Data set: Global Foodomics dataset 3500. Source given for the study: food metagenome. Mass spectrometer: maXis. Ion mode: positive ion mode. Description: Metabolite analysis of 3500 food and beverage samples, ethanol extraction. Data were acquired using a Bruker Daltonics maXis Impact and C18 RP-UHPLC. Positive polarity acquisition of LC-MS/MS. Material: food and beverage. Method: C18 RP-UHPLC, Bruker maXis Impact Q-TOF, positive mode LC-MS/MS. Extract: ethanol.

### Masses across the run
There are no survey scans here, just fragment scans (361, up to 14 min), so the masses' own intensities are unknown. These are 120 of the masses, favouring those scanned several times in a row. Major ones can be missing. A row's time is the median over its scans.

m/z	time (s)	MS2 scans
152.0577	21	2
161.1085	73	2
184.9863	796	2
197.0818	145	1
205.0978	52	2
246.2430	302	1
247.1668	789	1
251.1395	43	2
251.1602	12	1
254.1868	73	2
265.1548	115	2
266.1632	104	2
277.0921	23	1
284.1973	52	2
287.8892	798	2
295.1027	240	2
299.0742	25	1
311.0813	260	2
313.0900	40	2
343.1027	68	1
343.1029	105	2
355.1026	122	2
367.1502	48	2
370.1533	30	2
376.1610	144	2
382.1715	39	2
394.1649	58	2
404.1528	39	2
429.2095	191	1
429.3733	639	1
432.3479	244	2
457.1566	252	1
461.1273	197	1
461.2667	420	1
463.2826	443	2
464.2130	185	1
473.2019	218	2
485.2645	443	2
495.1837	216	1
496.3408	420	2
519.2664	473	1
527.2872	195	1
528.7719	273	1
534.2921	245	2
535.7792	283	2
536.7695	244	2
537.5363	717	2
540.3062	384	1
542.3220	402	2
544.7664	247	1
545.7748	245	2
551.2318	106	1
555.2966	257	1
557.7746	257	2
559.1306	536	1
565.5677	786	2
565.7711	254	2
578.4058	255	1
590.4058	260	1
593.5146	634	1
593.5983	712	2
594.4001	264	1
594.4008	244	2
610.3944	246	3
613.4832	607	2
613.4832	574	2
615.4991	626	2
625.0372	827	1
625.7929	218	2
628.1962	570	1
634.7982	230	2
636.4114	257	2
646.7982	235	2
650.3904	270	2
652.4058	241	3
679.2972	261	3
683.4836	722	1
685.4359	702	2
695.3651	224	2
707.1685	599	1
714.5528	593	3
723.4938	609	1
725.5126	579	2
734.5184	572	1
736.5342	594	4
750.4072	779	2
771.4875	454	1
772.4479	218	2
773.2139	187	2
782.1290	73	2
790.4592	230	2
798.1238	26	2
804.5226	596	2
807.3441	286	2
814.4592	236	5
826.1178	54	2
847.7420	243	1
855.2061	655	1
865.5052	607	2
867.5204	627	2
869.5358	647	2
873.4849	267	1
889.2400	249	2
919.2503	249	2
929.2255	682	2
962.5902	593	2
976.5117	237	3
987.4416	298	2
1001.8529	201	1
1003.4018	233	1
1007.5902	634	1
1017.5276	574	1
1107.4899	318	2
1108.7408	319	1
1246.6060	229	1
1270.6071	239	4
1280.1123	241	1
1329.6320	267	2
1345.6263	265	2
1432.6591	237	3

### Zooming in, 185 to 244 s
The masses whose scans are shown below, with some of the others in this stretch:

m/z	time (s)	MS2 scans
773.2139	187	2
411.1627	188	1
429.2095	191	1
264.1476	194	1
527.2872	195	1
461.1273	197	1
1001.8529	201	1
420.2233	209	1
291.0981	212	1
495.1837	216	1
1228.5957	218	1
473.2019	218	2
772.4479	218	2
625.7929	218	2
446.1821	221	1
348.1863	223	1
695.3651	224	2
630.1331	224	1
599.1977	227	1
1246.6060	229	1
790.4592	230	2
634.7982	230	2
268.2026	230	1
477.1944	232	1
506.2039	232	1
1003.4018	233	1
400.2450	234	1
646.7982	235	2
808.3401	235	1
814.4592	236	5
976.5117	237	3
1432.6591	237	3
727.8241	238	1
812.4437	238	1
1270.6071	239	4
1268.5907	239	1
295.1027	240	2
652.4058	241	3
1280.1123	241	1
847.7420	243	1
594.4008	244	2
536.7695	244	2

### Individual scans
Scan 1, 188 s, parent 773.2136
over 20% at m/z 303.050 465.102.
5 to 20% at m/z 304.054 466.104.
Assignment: Tentatively CC1OC(OCC2OC(Oc3cc(O)c4c(=O)c(OC5OC(CO)C(O)C(O)C5O)c(-c5ccc(O)c(O)c5)oc4c3)C(O)C(O)C2O)C(O)C(O)C1O or a related isomer (C33H40O21, [M+H]+). Class: Flavonoids.
Fragment ions:
m/z 303.050 C15H11O7+
m/z 465.102 C21H21O12+

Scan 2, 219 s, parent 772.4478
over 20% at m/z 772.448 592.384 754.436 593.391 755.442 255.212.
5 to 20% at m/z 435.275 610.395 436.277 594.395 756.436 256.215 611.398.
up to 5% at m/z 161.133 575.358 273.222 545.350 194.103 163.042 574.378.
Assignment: Ion C39H66NO14+, likely [M+H]+ of C39H65NO14; structure open. Class: Steroids and steroid derivatives.
Fragment ions:
m/z 161.133 C12H17+
m/z 194.103 C7H16NO5+
m/z 255.212 C19H27+
m/z 273.222 C19H29O+
m/z 435.275 C25H39O6+
m/z 545.350 C32H49O7+
m/z 575.358 C33H51O8+
m/z 754.436 C39H64NO13+ (loss of H2O)
m/z 772.448 precursor

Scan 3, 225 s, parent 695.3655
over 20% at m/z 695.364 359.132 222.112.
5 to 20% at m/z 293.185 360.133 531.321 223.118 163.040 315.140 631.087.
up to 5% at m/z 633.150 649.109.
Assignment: Ion C37H51N4O9+, likely [M+H]+ of C37H50N4O9; structure open. This scan alone may not settle the call.
Fragment ions:
m/z 163.040 C9H7O3+
m/z 695.364 precursor
Possible structures for C37H50N4O9 [M+H]+ (probability):
NCCCN(CCCCN(CCCNC(=O)CCc1ccc(O)c(O)c1)C(=O)CCc1ccc(O)c(O)c1)C(=O)CCc1ccc(O)c(O)c1 (0.16)
O=C(CCc1ccc(O)c(O)c1)NCCCNCCCCN(CCCNC(=O)CCc1ccc(O)c(O)c1)C(=O)CCc1ccc(O)c(O)c1 (in silico) (0.15)
none of these (0.69)

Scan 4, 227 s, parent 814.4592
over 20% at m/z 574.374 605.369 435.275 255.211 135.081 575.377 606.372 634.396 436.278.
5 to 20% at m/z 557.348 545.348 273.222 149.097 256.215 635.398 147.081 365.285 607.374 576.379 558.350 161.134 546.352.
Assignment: Mass differences fit C6H12O6 to 634.396. By mass alone: 161.134 C12H17+.

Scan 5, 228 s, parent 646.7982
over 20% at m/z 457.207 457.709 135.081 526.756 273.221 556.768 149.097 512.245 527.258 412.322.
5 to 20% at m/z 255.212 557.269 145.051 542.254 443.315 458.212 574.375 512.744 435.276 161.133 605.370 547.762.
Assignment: Not annotated.

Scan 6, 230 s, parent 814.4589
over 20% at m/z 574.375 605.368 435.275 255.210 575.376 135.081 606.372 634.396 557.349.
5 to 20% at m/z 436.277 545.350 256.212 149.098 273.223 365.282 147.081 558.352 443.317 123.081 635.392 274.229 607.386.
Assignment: Mass differences fit C6H12O6 to 634.396. By mass alone: 149.098 C10H13O+.

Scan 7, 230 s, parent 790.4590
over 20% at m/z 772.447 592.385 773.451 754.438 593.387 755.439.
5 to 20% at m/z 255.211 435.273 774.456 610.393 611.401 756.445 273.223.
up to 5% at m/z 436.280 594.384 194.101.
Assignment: Mass differences fit H2O to 772.447, 2 H2O to 754.438.

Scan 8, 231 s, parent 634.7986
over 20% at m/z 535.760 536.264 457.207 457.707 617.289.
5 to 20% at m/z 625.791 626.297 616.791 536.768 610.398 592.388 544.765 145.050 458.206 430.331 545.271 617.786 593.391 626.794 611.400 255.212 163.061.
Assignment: Mass differences fit H2O to 616.791.

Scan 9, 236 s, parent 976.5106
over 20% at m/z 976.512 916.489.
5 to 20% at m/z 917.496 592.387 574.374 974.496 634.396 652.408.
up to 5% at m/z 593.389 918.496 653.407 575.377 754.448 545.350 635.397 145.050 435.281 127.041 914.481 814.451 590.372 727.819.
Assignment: Mass differences fit C2H4O2 to 916.489, C12H20O10 to 652.408.

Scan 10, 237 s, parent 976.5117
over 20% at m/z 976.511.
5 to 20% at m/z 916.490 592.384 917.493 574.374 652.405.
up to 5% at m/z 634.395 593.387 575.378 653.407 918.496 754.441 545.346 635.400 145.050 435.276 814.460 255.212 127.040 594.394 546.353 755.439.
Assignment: Mass differences fit C2H4O2 to 916.490, C12H20O10 to 652.405.

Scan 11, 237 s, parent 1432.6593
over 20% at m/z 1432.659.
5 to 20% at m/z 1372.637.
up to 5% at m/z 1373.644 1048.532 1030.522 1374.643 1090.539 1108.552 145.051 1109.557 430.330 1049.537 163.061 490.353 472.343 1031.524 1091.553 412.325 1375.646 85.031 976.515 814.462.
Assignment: Mass differences fit C2H4O2 to 1372.637, C12H20O10 to 1108.552.

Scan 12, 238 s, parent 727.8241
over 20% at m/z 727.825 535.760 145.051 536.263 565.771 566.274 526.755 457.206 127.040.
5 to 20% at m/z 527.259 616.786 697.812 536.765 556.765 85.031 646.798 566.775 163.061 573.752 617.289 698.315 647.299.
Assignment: Mass differences fit CH2O to 697.812, C6H10O5 to 565.771.

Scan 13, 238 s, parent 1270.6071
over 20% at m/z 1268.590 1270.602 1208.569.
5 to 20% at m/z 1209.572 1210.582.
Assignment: Ion C58H94NO29+, likely [M+H]+ of C58H93NO29; structure open. What was isolated is the M+2 isotope of that ion.

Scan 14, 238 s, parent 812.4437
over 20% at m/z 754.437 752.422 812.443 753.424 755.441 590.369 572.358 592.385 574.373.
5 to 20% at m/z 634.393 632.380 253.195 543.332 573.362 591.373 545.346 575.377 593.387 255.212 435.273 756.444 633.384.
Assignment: Mass differences fit C2H4O2 to 752.422, C6H12O6 to 632.380.

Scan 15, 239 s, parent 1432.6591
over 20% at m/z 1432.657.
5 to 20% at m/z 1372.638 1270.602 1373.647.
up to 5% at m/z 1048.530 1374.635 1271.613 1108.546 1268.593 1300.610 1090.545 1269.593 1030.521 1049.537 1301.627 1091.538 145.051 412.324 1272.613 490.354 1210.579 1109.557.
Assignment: Mass differences fit C2H4O2 to 1372.638.

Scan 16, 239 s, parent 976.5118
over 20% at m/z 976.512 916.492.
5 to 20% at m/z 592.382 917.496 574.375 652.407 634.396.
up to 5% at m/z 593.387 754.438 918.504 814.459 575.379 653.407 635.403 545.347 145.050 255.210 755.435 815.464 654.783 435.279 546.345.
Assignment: Mass differences fit C2H4O2 to 916.492, C6H10O5 to 814.459, C12H20O10 to 652.407.

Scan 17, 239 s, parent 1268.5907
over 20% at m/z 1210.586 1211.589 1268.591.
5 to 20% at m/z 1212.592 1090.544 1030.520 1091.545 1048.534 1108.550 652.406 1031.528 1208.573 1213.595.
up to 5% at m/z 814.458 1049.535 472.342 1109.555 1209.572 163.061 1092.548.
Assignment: Tentatively CC(=O)OC1CC(COC2OC(CO)C(O)C(O)C2O)CNC12OC1CC3C4CCC5CC(OC6OC(CO)C(OC7OC(CO)C(OC8OC=C(O)C(O)C8O)C(O)C7OC7OC(CO)C(O)C(O)C7O)C(O)C6O)CCC5(C)C4CCC3(C)C1C2C or a related isomer (C58H93NO29, [M+H]+).
Fragment ions:
m/z 814.458 C41H68NO15+
m/z 1031.528 C47H83O24+
m/z 1048.534 C50H82NO22+
m/z 1090.544 C52H84NO23+
m/z 1208.573 C56H90NO27+ (loss of C2H4O2)
m/z 1210.586 C56H92NO27+ (loss of C2H2O2)
m/z 1268.591 precursor

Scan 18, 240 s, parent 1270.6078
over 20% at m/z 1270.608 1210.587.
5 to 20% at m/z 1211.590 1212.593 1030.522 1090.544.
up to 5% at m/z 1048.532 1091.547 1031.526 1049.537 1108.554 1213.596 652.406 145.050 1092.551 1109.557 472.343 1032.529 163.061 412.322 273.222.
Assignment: Ion C58H96NO29+, likely [M+H]+ of C58H95NO29; structure open. Class: Steroids and steroid derivatives.
Fragment ions:
m/z 145.050 C6H9O4+
m/z 1030.522 C50H80NO21+
m/z 1031.526 C47H83O24+
m/z 1048.532 C50H82NO22+
m/z 1049.537 C47H85O25+
m/z 1090.544 C52H84NO23+
m/z 1108.554 C52H86NO24+
m/z 1210.587 C56H92NO27+ (loss of C2H4O2)
m/z 1270.608 precursor
Possible structures for C58H95NO29 [M+H]+ (probability):
Esculeoside A, CC(=O)OC1CC(COC2OC(CO)C(O)C(O)C2O)CNC12OC1CC3C4CCC5CC(OC6OC(CO)C(OC7OC(CO)C(O)C(OC8OCC(O)C(O)C8O)C7OC7OC(CO)C(O)C(O)C7O)C(O)C6O)CCC5(C)C4CCC3(C)C1C2C (0.47)
CC(=O)OC1C(OC2OC(CO)C(O)C(O)C2O)C(C)CNC12OC1CC3C4CCC5CC(OC6OC(CO)C(OC7OC(CO)C(O)C(OC8OCC(O)C(O)C8O)C7OC7OC(CO)C(O)C(O)C7O)C(O)C6O)CCC5(C)C4CCC3(C)C1C2C (0.09)
CC(=O)OC1CC(COC2OC(CO)C(O)C(O)C2O)CNC12OC1CC3C4CCC5CC(OC6OC(CO)C(OC7OC(CO)C(OC8OCC(O)C(O)C8O)C(O)C7OC7OC(CO)C(O)C(O)C7O)C(O)C6O)CCC5(C)C4CCC3(C)C1C2C (0.09)
CC(=O)OC1CC(COC2OC(CO)C(O)C(O)C2O)CNC12OC1CC3C4CCC5CC(OC6OC(CO)C(OC7OC(CO)C(O)C(O)C7OC7OC(CO)C(O)C(OC8OCC(O)C(O)C8O)C7O)C(O)C6O)CCC5(C)C4CCC3(C)C1C2C (0.06)
none of these (0.29)

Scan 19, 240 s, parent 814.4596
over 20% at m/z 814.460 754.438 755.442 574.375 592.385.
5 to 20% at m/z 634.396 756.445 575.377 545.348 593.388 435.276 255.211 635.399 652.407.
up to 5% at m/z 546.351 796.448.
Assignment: Mass differences fit C2H4O2 to 754.438, C6H12O6 to 634.396.

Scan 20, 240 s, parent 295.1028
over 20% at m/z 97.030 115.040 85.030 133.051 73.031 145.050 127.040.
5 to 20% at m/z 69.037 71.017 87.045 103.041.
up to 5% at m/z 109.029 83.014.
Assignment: Composition C11H19O9+; not identified further. Much of the strong signal is not assigned to this ion.

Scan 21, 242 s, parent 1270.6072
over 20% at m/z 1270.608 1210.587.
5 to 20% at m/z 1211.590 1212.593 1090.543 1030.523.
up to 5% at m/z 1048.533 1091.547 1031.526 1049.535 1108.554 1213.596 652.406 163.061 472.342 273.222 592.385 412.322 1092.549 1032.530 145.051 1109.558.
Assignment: Ion C58H96NO29+, likely [M+H]+ of C58H95NO29; structure open. Class: Steroids and steroid derivatives.
Fragment ions:
m/z 163.061 C6H11O5+
m/z 273.222 C19H29O+
m/z 412.322 C27H42NO2+
m/z 1030.523 C50H80NO21+
m/z 1048.533 C50H82NO22+
m/z 1090.543 C52H84NO23+
m/z 1108.554 C52H86NO24+
m/z 1210.587 C56H92NO27+ (loss of C2H4O2)
m/z 1270.608 precursor
Possible structures for C58H95NO29 [M+H]+ (probability):
Esculeoside A, CC(=O)OC1CC(COC2OC(CO)C(O)C(O)C2O)CNC12OC1CC3C4CCC5CC(OC6OC(CO)C(OC7OC(CO)C(O)C(OC8OCC(O)C(O)C8O)C7OC7OC(CO)C(O)C(O)C7O)C(O)C6O)CCC5(C)C4CCC3(C)C1C2C (0.47)
CC(=O)OC1C(OC2OC(CO)C(O)C(O)C2O)C(C)CNC12OC1CC3C4CCC5CC(OC6OC(CO)C(OC7OC(CO)C(O)C(OC8OCC(O)C(O)C8O)C7OC7OC(CO)C(O)C(O)C7O)C(O)C6O)CCC5(C)C4CCC3(C)C1C2C (0.09)
CC(=O)OC1CC(COC2OC(CO)C(O)C(O)C2O)CNC12OC1CC3C4CCC5CC(OC6OC(CO)C(OC7OC(CO)C(OC8OCC(O)C(O)C8O)C(O)C7OC7OC(CO)C(O)C(O)C7O)C(O)C6O)CCC5(C)C4CCC3(C)C1C2C (0.09)
CC(=O)OC1CC(COC2OC(CO)C(O)C(O)C2O)CNC12OC1CC3C4CCC5CC(OC6OC(CO)C(OC7OC(CO)C(O)C(O)C7OC7OC(CO)C(O)C(OC8OCC(O)C(O)C8O)C7O)C(O)C6O)CCC5(C)C4CCC3(C)C1C2C (0.06)
none of these (0.29)

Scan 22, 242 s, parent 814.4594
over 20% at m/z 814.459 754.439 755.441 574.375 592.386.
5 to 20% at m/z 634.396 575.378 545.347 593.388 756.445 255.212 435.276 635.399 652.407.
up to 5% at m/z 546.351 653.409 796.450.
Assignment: Mass differences fit C2H4O2 to 754.439, C6H12O6 to 634.396.

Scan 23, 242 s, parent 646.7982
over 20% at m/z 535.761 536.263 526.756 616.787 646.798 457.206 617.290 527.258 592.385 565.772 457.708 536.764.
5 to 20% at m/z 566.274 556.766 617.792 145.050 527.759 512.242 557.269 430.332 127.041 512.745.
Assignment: Mass differences fit CH2O to 616.787.

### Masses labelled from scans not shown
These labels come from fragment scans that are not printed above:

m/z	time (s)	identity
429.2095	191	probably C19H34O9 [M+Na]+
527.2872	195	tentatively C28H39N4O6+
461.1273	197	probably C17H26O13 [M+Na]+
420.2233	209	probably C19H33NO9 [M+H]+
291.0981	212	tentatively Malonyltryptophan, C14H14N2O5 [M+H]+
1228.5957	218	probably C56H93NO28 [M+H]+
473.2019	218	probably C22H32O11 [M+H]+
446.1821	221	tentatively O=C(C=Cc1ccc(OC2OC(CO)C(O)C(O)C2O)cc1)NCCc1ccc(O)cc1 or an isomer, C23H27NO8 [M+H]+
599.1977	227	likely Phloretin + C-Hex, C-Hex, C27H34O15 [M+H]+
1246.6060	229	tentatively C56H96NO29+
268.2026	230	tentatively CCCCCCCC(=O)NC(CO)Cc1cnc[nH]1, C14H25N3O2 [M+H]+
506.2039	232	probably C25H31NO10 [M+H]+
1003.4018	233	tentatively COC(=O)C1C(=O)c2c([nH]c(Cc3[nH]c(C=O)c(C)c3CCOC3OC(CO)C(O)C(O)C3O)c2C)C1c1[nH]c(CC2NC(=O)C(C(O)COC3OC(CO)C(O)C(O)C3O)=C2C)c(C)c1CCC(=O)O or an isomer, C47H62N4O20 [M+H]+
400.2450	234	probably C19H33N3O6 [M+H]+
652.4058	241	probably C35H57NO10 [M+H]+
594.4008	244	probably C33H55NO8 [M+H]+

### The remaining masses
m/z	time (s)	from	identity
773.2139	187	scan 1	tentatively CC1OC(OCC2OC(Oc3cc(O)c4c(=O)c(OC5OC(CO)C(O)C(O)C5O)c(-c5ccc(O)c(O)c5)oc4c3)C(O)C(O)C2O)C(O)C(O)C1O or an isomer, C33H40O21 [M+H]+
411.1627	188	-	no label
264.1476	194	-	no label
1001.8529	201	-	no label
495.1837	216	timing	probably [M+Na]+ of the molecule that gives 473.2019 (C22H32O11)
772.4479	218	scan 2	probably C39H65NO14 [M+H]+
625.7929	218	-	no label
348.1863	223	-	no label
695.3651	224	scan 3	probably C37H50N4O9 [M+H]+
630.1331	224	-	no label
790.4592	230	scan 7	no label
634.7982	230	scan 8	no label
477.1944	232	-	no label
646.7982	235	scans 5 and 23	no label
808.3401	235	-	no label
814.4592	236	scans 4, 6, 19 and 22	no label
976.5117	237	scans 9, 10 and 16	no label
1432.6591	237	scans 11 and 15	no label
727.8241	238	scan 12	no label
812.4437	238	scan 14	no label
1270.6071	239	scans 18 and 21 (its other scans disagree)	probably C58H95NO29 [M+H]+
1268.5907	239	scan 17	tentatively CC(=O)OC1CC(COC2OC(CO)C(O)C(O)C2O)CNC12OC1CC3C4CCC5CC(OC6OC(CO)C(OC7OC(CO)C(OC8OC=C(O)C(O)C8O)C(O)C7OC7OC(CO)C(O)C(O)C7O)C(O)C6O)CCC5(C)C4CCC3(C)C1C2C or an isomer, C58H93NO29 [M+H]+
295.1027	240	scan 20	probably C11H19O9+ (the spectrum may be mixed)
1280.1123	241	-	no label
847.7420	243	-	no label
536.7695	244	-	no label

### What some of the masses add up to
- At 218 s, 2 masses probably come from one molecule, C22H32O11: 473.2019 [M+H]+ and 495.1837 [M+Na]+.